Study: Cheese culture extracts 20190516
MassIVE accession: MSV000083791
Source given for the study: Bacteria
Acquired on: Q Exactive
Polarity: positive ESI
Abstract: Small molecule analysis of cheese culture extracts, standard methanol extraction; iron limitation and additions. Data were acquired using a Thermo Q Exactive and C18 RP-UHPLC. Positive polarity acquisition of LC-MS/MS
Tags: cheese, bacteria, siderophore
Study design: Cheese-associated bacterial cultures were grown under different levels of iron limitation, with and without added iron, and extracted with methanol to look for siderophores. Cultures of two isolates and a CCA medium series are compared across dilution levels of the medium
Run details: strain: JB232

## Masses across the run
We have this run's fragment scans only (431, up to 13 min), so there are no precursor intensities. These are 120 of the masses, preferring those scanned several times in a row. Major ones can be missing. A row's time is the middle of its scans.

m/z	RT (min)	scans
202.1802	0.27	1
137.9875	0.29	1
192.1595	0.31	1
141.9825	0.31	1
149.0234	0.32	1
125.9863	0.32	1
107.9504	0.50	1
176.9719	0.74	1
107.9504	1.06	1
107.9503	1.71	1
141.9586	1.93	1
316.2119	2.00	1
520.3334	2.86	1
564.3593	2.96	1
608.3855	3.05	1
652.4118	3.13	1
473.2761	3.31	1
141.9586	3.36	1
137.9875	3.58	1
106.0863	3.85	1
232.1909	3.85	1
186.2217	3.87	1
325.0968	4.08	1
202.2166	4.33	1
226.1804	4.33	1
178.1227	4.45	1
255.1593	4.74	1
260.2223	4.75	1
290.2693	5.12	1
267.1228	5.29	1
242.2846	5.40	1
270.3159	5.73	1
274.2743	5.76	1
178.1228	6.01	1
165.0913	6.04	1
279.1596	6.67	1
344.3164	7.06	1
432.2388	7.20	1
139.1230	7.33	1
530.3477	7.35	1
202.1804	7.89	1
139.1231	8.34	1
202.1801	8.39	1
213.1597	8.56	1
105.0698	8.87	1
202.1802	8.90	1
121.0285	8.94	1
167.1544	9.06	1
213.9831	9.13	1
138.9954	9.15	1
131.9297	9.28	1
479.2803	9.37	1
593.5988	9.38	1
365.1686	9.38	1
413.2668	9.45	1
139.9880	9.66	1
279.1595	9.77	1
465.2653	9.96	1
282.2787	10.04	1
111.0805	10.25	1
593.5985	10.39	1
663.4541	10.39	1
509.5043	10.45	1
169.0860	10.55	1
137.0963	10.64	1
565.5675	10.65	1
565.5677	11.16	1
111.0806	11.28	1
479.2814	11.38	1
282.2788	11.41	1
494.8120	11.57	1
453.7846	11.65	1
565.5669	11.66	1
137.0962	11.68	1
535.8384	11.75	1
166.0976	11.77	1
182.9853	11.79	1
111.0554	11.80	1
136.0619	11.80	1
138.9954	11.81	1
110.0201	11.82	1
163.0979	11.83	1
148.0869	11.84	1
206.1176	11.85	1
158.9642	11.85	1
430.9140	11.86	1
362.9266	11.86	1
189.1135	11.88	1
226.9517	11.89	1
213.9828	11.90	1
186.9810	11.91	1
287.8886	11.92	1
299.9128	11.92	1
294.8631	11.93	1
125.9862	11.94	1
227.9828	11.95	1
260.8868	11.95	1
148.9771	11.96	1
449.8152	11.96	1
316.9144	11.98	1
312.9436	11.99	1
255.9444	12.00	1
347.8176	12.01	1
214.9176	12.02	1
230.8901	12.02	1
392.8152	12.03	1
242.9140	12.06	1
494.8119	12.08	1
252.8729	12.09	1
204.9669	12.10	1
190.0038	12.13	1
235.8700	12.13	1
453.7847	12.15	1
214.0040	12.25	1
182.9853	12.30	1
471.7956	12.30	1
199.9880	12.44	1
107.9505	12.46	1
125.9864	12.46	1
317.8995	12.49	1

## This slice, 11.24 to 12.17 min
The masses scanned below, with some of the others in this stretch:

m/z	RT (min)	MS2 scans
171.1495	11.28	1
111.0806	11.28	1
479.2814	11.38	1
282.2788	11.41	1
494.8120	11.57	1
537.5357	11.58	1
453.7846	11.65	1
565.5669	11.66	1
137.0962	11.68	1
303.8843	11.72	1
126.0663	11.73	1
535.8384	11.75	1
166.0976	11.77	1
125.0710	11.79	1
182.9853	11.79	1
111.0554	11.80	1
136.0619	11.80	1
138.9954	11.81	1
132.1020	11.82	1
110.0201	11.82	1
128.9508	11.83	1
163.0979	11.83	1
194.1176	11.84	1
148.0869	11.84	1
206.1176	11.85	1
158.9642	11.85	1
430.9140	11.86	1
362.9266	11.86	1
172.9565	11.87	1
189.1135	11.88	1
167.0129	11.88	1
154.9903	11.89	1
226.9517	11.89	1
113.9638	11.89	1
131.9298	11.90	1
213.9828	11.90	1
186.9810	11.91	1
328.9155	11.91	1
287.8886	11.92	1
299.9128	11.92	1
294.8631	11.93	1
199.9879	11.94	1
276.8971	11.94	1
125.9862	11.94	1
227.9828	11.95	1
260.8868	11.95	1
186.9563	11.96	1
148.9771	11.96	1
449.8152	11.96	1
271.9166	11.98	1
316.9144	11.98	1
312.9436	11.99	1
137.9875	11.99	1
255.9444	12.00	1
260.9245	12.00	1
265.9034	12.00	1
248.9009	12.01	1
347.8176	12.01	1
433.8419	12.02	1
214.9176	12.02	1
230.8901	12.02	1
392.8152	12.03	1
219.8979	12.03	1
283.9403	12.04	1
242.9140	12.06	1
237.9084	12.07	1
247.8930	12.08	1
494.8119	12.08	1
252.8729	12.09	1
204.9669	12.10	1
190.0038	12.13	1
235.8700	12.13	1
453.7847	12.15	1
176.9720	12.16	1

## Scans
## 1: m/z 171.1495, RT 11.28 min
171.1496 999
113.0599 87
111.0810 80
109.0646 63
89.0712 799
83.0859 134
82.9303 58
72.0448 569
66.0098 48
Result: Likely formula C9H18N2O ([M+H]+, ion C9H19N2O+). (p = 0.88).
Peak formulas, by exact mass: 72.0448 = C3H6NO+ (C6H13N lost); 83.0859 = C6H11+ (C3H8N2O lost); 89.0712 = C3H9N2O+ (C6H10 lost); 111.0810 = C7H11O+ (C2H8N2 lost); 171.1496 = precursor
Ranked candidates for C9H18N2O [M+H]+: 0.14 3-Cyclohexyl-1,1-dimethylurea, CN(C)C(=O)NC1CCCCC1; 0.86 something else

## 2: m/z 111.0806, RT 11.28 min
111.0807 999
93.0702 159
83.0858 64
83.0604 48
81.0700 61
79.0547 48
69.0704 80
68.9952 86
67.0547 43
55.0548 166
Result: Likely formula C7H10O ([M+H]+, ion C7H11O+). (p = 0.70).
Peak formulas, by exact mass: 55.0548 = C4H7+ (C3H4O lost); 67.0547 = C5H7+ (C2H4O lost); 69.0704 = C5H9+ (C2H2O lost); 79.0547 = C6H7+ (CH4O lost); 81.0700 = C6H9+ (CH2O lost); 83.0858 = C6H11+ (CO lost); 93.0702 = C7H9+ (H2O lost); 111.0807 = precursor
Ranked candidates: 0.15 Cyclohexanecarboxylic acid, O=C(O)C1CCCCC1 as [M+H-H2O]+; 0.11 cyclohexylidenemethanone, O=C=C1CCCCC1 as [M+H]+; 0.74 something else

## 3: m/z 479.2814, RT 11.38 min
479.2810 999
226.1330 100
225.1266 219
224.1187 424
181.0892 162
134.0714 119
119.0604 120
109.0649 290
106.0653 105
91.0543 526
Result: Likely formula C31H34N4O ([M+H]+, ion C31H35N4O+). (p = 0.88).
Peak formulas, by exact mass: 91.0543 = C7H7+; 106.0653 = C7H8N+; 109.0649 = C7H9O+; 119.0604 = C7H7N2+; 134.0714 = C7H8N3+; 181.0892 = C13H11N+•; 224.1187 = C14H14N3+; 225.1266 = C14H15N3+•; 479.2810 = precursor

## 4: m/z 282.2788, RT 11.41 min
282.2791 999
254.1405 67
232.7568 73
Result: Ion formula C18H36NO+; adduct and structure open. A better scan would help confirm this.

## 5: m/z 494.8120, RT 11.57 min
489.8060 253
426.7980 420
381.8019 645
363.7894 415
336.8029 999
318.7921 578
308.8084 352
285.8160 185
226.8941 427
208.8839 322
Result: Reads as inorganic or metal-containing ion. (p = 0.80)

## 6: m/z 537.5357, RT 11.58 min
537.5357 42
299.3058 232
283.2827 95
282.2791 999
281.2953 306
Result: [M+H]+ of C34H68N2O2; a weak lead is N-[2-(hexadecanoylamino)ethyl]hexadecanamide, CCCCCCCCCCCCCCCC(=O)NCCNC(=O)CCCCCCCCCCCCCCC or something close to it. (p = 0.68). Likely class: Fatty Acyls.
Peak formulas, by exact mass: 281.2953 = C18H37N2+; 282.2791 = C18H36NO+; 299.3058 = C18H39N2O+; 537.5357 = precursor

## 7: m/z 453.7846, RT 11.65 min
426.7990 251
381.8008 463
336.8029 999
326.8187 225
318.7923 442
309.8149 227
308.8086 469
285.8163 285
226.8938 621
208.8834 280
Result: Reads as inorganic or metal-containing ion. (p = 0.80)

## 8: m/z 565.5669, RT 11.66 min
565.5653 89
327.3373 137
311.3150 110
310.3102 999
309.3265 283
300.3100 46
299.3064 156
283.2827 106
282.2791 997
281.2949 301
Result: [M+H]+ of C36H72N2O2; probably N-[2-(hexadecanoylamino)ethyl]octadecanamide, CCCCCCCCCCCCCCCCCC(=O)NCCNC(=O)CCCCCCCCCCCCCCC or a near isomer. (p = 0.73).
Peak formulas, by exact mass: 281.2949 = C18H37N2+; 282.2791 = C18H36NO+; 299.3064 = C18H39N2O+; 309.3265 = C20H41N2+; 310.3102 = C20H40NO+; 327.3373 = C20H43N2O+; 565.5653 = precursor

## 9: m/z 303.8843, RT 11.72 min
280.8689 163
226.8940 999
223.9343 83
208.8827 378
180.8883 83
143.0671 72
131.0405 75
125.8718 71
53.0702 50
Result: Reads as inorganic or metal-containing ion. (p = 0.80)

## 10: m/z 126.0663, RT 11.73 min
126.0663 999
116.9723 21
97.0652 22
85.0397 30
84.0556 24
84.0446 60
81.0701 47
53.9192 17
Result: Ion formula C5H8N3O+; adduct and structure open. (p = 1.00).
Peak formulas, by exact mass: 84.0446 = C4H6NO+ (CH2N2 lost); 84.0556 = C3H6N3+ (C2H2O lost); 85.0397 = C3H5N2O+ (C2H3N lost); 126.0663 = precursor

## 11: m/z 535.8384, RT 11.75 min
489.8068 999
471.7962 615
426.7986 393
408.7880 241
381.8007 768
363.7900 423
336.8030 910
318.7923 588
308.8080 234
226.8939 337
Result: Reads as inorganic or metal-containing ion. (p = 0.80)

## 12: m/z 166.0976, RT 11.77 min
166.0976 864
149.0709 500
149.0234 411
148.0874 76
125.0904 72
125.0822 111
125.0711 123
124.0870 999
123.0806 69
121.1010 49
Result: Likely formula C8H11N3O ([M+H]+, ion C8H12N3O+). (p = 0.95).
Peak formulas, by exact mass: 124.0870 = C6H10N3+ (C2H2O lost); 125.0711 = C6H9N2O+ (C2H3N lost); 148.0874 = C8H10N3+ (H2O lost); 149.0709 = C8H9N2O+ (NH3 lost); 166.0976 = precursor
Ranked candidates for C8H11N3O [M+H]+: 0.08 N-(2,4-diaminophenyl)acetamide, CC(=O)Nc1ccc(N)cc1N; 0.05 CC(=O)Nc1nc(N)ccc1C (in silico); 0.04 CC(=O)Nc1ccc(C)c(N)n1 (in silico); 0.04 N-(3,4-diaminophenyl)acetamide, CC(=O)Nc1ccc(N)c(N)c1; 0.03 CC(=O)Nc1cc(C)cc(N)n1 (in silico); 0.76 something else

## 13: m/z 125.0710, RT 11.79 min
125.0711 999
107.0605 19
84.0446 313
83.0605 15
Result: Ion formula C6H9N2O+; adduct and structure open. (p = 1.00).
Peak formulas, by exact mass: 83.0605 = C4H7N2+ (C2H2O lost); 84.0446 = C4H6NO+ (C2H3N lost); 107.0605 = C6H7N2+ (H2O lost); 125.0711 = precursor

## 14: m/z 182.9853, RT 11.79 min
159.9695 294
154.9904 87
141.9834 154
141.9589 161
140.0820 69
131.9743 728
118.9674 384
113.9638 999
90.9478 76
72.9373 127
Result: Reads as inorganic or metal-containing ion. (p = 0.80)

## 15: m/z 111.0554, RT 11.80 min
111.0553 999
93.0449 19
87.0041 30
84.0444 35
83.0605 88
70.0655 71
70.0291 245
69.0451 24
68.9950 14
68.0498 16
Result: Ion formula C5H7N2O+; adduct and structure open. (p = 1.00).
Peak formulas, by exact mass: 68.0498 = C4H6N+ (HNCO lost); 69.0451 = C3H5N2+ (C2H2O lost); 70.0291 = C3H4NO+ (C2H3N lost); 83.0605 = C4H7N2+ (CO lost); 84.0444 = C4H6NO+ (HCN lost); 93.0449 = C5H5N2+ (H2O lost); 111.0553 = precursor

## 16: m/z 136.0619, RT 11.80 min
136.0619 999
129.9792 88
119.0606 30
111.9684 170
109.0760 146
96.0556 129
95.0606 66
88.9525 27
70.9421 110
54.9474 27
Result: Best ion formula, uncertain: C5H6N5+. A better scan would help confirm this.

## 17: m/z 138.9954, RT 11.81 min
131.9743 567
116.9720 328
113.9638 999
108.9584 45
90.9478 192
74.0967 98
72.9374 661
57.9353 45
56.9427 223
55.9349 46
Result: Reads as inorganic or metal-containing ion. (p = 0.80)

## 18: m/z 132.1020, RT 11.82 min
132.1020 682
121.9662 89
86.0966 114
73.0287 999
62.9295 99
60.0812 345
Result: Likely formula C6H14NO2 ([M]+, ion C6H14NO2+). (p = 0.78).
Peak formulas, by exact mass: 60.0812 = C3H10N+ (C3H4O2 lost); 73.0287 = C3H5O2+ (C3H9N lost); 86.0966 = C5H12N+ (CH2O2 lost); 132.1020 = precursor
Ranked candidates: 0.44 2-formyloxyethyl(trimethyl)azanium, C[N+](C)(C)CCOC=O as [M]+; 0.11 Beta-alanine betaine, C[N+](C)(C)CCC(=O)[O-] as [M+H]+; 0.45 something else

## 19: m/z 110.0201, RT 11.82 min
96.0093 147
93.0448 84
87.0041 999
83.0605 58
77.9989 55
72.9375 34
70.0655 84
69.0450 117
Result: Formula: undetermined. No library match.

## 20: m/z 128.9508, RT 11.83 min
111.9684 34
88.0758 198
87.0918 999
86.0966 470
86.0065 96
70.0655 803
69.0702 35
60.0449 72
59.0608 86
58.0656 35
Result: Formula: undetermined. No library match.

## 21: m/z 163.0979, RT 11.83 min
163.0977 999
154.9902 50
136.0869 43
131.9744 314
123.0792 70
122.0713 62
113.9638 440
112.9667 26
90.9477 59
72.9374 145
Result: Best ion formula, uncertain: C8H11N4+.

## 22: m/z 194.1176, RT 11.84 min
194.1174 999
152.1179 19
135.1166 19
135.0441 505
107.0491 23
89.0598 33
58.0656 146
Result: Ion formula C11H16NO2+; adduct and structure open. (p = 1.00).
Peak formulas, by exact mass: 58.0656 = C3H8N+; 107.0491 = C7H7O+ (C4H9NO lost); 135.0441 = C8H7O2+ (C3H9N lost); 194.1174 = precursor
Ranked candidates for C11H16NO2 [M]+: 0.41 (4-carboxyphenyl)methyl-trimethylazanium, C[N+](C)(C)Cc1ccc(C(=O)O)cc1; 0.59 something else

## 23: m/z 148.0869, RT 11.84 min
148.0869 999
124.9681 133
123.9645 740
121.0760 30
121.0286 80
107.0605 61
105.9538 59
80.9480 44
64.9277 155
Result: Likely formula C8H9N3 ([M+H]+, ion C8H10N3+). Much of the strong signal is not assigned to this ion.

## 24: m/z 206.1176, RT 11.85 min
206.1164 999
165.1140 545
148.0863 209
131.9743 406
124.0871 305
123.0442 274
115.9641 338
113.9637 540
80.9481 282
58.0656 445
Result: Best ion formula, uncertain: C12H16NO2+. This spectrum alone may not be enough to confirm it.

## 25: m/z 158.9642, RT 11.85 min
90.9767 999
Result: Reads as salt cluster ion. (p = 0.80)

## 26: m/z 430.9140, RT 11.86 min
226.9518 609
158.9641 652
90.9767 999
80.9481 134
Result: Reads as salt cluster ion. (p = 0.84)

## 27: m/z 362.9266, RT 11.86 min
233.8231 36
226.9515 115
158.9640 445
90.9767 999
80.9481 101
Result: Reads as salt cluster ion. (p = 0.94)

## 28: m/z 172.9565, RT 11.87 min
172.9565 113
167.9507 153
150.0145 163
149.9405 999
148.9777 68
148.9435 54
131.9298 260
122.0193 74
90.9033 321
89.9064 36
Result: Reads as inorganic or metal-containing ion. (p = 0.80)

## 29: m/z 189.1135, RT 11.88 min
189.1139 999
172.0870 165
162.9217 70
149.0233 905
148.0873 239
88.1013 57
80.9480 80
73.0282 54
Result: Ion formula C10H13N4+; adduct and structure open. A better scan would help confirm this.

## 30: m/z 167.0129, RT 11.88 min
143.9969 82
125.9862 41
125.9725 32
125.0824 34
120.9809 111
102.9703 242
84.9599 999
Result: Reads as inorganic or metal-containing ion. (p = 0.80)

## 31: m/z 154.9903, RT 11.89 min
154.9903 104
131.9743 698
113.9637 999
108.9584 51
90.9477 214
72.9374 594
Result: Reads as inorganic or metal-containing ion. (p = 0.80)

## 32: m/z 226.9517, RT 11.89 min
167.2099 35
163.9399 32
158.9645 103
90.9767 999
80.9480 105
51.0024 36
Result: Reads as salt cluster ion. (p = 0.97)

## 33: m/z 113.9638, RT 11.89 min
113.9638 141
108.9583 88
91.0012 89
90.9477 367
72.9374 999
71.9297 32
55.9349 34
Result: Reads as iron adduct ion (FeC2H4NO+). (p = 0.97)

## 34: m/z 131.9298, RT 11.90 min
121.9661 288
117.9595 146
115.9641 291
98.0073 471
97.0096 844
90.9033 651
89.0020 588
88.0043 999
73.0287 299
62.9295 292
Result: Reads as inorganic or metal-containing ion. A better scan would help confirm this. (p = 0.78)

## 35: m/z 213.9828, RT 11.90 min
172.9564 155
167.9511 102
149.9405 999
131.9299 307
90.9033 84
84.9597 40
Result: Reads as inorganic or metal-containing ion. (p = 0.80)

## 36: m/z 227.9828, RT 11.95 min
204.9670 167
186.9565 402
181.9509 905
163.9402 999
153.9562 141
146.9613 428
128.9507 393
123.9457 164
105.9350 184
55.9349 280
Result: Reads as inorganic or metal-containing ion. (p = 0.80)

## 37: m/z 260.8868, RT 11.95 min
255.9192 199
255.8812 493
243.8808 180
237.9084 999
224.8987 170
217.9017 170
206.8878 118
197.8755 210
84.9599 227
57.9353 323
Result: Reads as inorganic or metal-containing ion. (p = 0.80)

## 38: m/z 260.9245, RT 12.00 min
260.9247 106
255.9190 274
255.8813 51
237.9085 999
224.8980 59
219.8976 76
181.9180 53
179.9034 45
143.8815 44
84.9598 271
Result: Reads as inorganic or metal-containing ion. (p = 0.80)

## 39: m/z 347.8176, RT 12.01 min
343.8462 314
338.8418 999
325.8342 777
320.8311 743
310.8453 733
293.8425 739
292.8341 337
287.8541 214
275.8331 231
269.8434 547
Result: Reads as inorganic or metal-containing ion. (p = 0.80)

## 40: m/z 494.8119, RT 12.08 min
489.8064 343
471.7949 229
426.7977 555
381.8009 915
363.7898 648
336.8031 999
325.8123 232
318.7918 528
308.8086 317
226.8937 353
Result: Reads as inorganic or metal-containing ion. (p = 0.80)

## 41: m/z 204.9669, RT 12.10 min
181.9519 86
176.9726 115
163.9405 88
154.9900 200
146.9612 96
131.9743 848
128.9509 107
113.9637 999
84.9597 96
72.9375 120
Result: Reads as inorganic or metal-containing ion. (p = 0.80)

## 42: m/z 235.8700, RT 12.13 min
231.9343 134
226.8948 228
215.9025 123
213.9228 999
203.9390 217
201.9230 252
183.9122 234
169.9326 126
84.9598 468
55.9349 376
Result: Reads as inorganic or metal-containing ion. (p = 0.80)

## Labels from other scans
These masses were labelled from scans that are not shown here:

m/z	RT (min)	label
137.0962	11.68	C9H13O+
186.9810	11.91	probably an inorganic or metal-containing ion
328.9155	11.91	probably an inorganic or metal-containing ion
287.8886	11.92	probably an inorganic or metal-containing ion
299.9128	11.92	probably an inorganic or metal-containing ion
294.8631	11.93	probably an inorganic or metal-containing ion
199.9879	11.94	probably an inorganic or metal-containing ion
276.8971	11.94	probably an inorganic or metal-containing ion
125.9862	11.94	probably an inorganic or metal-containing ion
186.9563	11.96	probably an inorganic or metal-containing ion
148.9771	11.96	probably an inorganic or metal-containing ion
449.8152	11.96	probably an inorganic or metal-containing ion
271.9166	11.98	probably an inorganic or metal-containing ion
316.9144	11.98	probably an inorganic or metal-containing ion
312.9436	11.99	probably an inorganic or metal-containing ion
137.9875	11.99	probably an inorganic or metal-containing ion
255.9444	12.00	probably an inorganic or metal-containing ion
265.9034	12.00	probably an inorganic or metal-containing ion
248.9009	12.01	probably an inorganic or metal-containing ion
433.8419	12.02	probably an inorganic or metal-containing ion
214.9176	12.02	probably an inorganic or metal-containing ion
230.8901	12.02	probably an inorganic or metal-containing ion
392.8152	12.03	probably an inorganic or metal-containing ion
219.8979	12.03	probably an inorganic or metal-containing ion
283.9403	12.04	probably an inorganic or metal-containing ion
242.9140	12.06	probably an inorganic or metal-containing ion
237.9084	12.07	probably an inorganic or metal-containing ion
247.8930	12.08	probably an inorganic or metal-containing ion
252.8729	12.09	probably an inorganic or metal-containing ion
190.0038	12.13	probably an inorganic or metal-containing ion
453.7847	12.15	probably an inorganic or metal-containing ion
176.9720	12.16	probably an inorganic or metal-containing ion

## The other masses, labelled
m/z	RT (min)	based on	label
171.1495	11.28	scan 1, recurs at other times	probably C9H18N2O [M+H]+ (perhaps background, or a peak's tail)
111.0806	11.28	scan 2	probably C7H10O [M+H]+
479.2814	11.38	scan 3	probably C31H34N4O [M+H]+
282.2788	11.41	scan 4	probably C18H36NO+
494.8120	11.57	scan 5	probably an inorganic or metal-containing ion
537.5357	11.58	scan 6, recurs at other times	tentatively N-[2-(hexadecanoylamino)ethyl]hexadecanamide or an isomer, C34H68N2O2 [M+H]+, usually a lab contaminant (perhaps background, or a peak's tail)
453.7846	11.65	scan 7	probably an inorganic or metal-containing ion
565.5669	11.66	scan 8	likely N-[2-(hexadecanoylamino)ethyl]octadecanamide or an isomer, C36H72N2O2 [M+H]+, usually a lab contaminant
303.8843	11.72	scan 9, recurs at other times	probably an inorganic or metal-containing ion (perhaps background, or a peak's tail)
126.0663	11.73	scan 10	C5H8N3O+
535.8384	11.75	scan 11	probably an inorganic or metal-containing ion
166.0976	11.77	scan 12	probably C8H11N3O [M+H]+
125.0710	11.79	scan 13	C6H9N2O+
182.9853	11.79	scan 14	probably an inorganic or metal-containing ion
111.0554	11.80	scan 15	C5H7N2O+
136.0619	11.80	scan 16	tentatively C5H6N5+
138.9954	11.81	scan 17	probably an inorganic or metal-containing ion
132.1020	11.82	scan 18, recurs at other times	probably C6H14NO2 [M]+ (perhaps background, or a peak's tail)
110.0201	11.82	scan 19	unknown
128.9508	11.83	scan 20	unknown
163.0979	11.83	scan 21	tentatively C8H11N4+
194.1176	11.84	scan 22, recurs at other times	C11H16NO2+ (perhaps background, or a peak's tail)
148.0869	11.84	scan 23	probably C8H9N3 [M+H]+ (the spectrum may be mixed)
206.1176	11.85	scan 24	tentatively C12H16NO2+
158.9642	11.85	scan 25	probably a salt cluster ion
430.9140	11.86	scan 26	probably a salt cluster ion
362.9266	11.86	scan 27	probably a salt cluster ion
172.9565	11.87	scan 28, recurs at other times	probably an inorganic or metal-containing ion (perhaps background, or a peak's tail)
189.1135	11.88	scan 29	probably C10H13N4+
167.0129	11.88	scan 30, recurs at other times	probably an inorganic or metal-containing ion (perhaps background, or a peak's tail)
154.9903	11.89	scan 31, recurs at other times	probably an inorganic or metal-containing ion (perhaps background, or a peak's tail)
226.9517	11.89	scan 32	probably a salt cluster ion
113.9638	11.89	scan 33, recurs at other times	probably an iron adduct ion (perhaps background, or a peak's tail)
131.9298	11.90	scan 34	probably an inorganic or metal-containing ion
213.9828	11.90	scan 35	probably an inorganic or metal-containing ion
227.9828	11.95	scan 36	probably an inorganic or metal-containing ion
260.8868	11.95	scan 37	probably an inorganic or metal-containing ion
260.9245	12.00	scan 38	probably an inorganic or metal-containing ion
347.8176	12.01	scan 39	probably an inorganic or metal-containing ion
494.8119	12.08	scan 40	probably an inorganic or metal-containing ion
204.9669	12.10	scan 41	probably an inorganic or metal-containing ion
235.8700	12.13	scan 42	probably an inorganic or metal-containing ion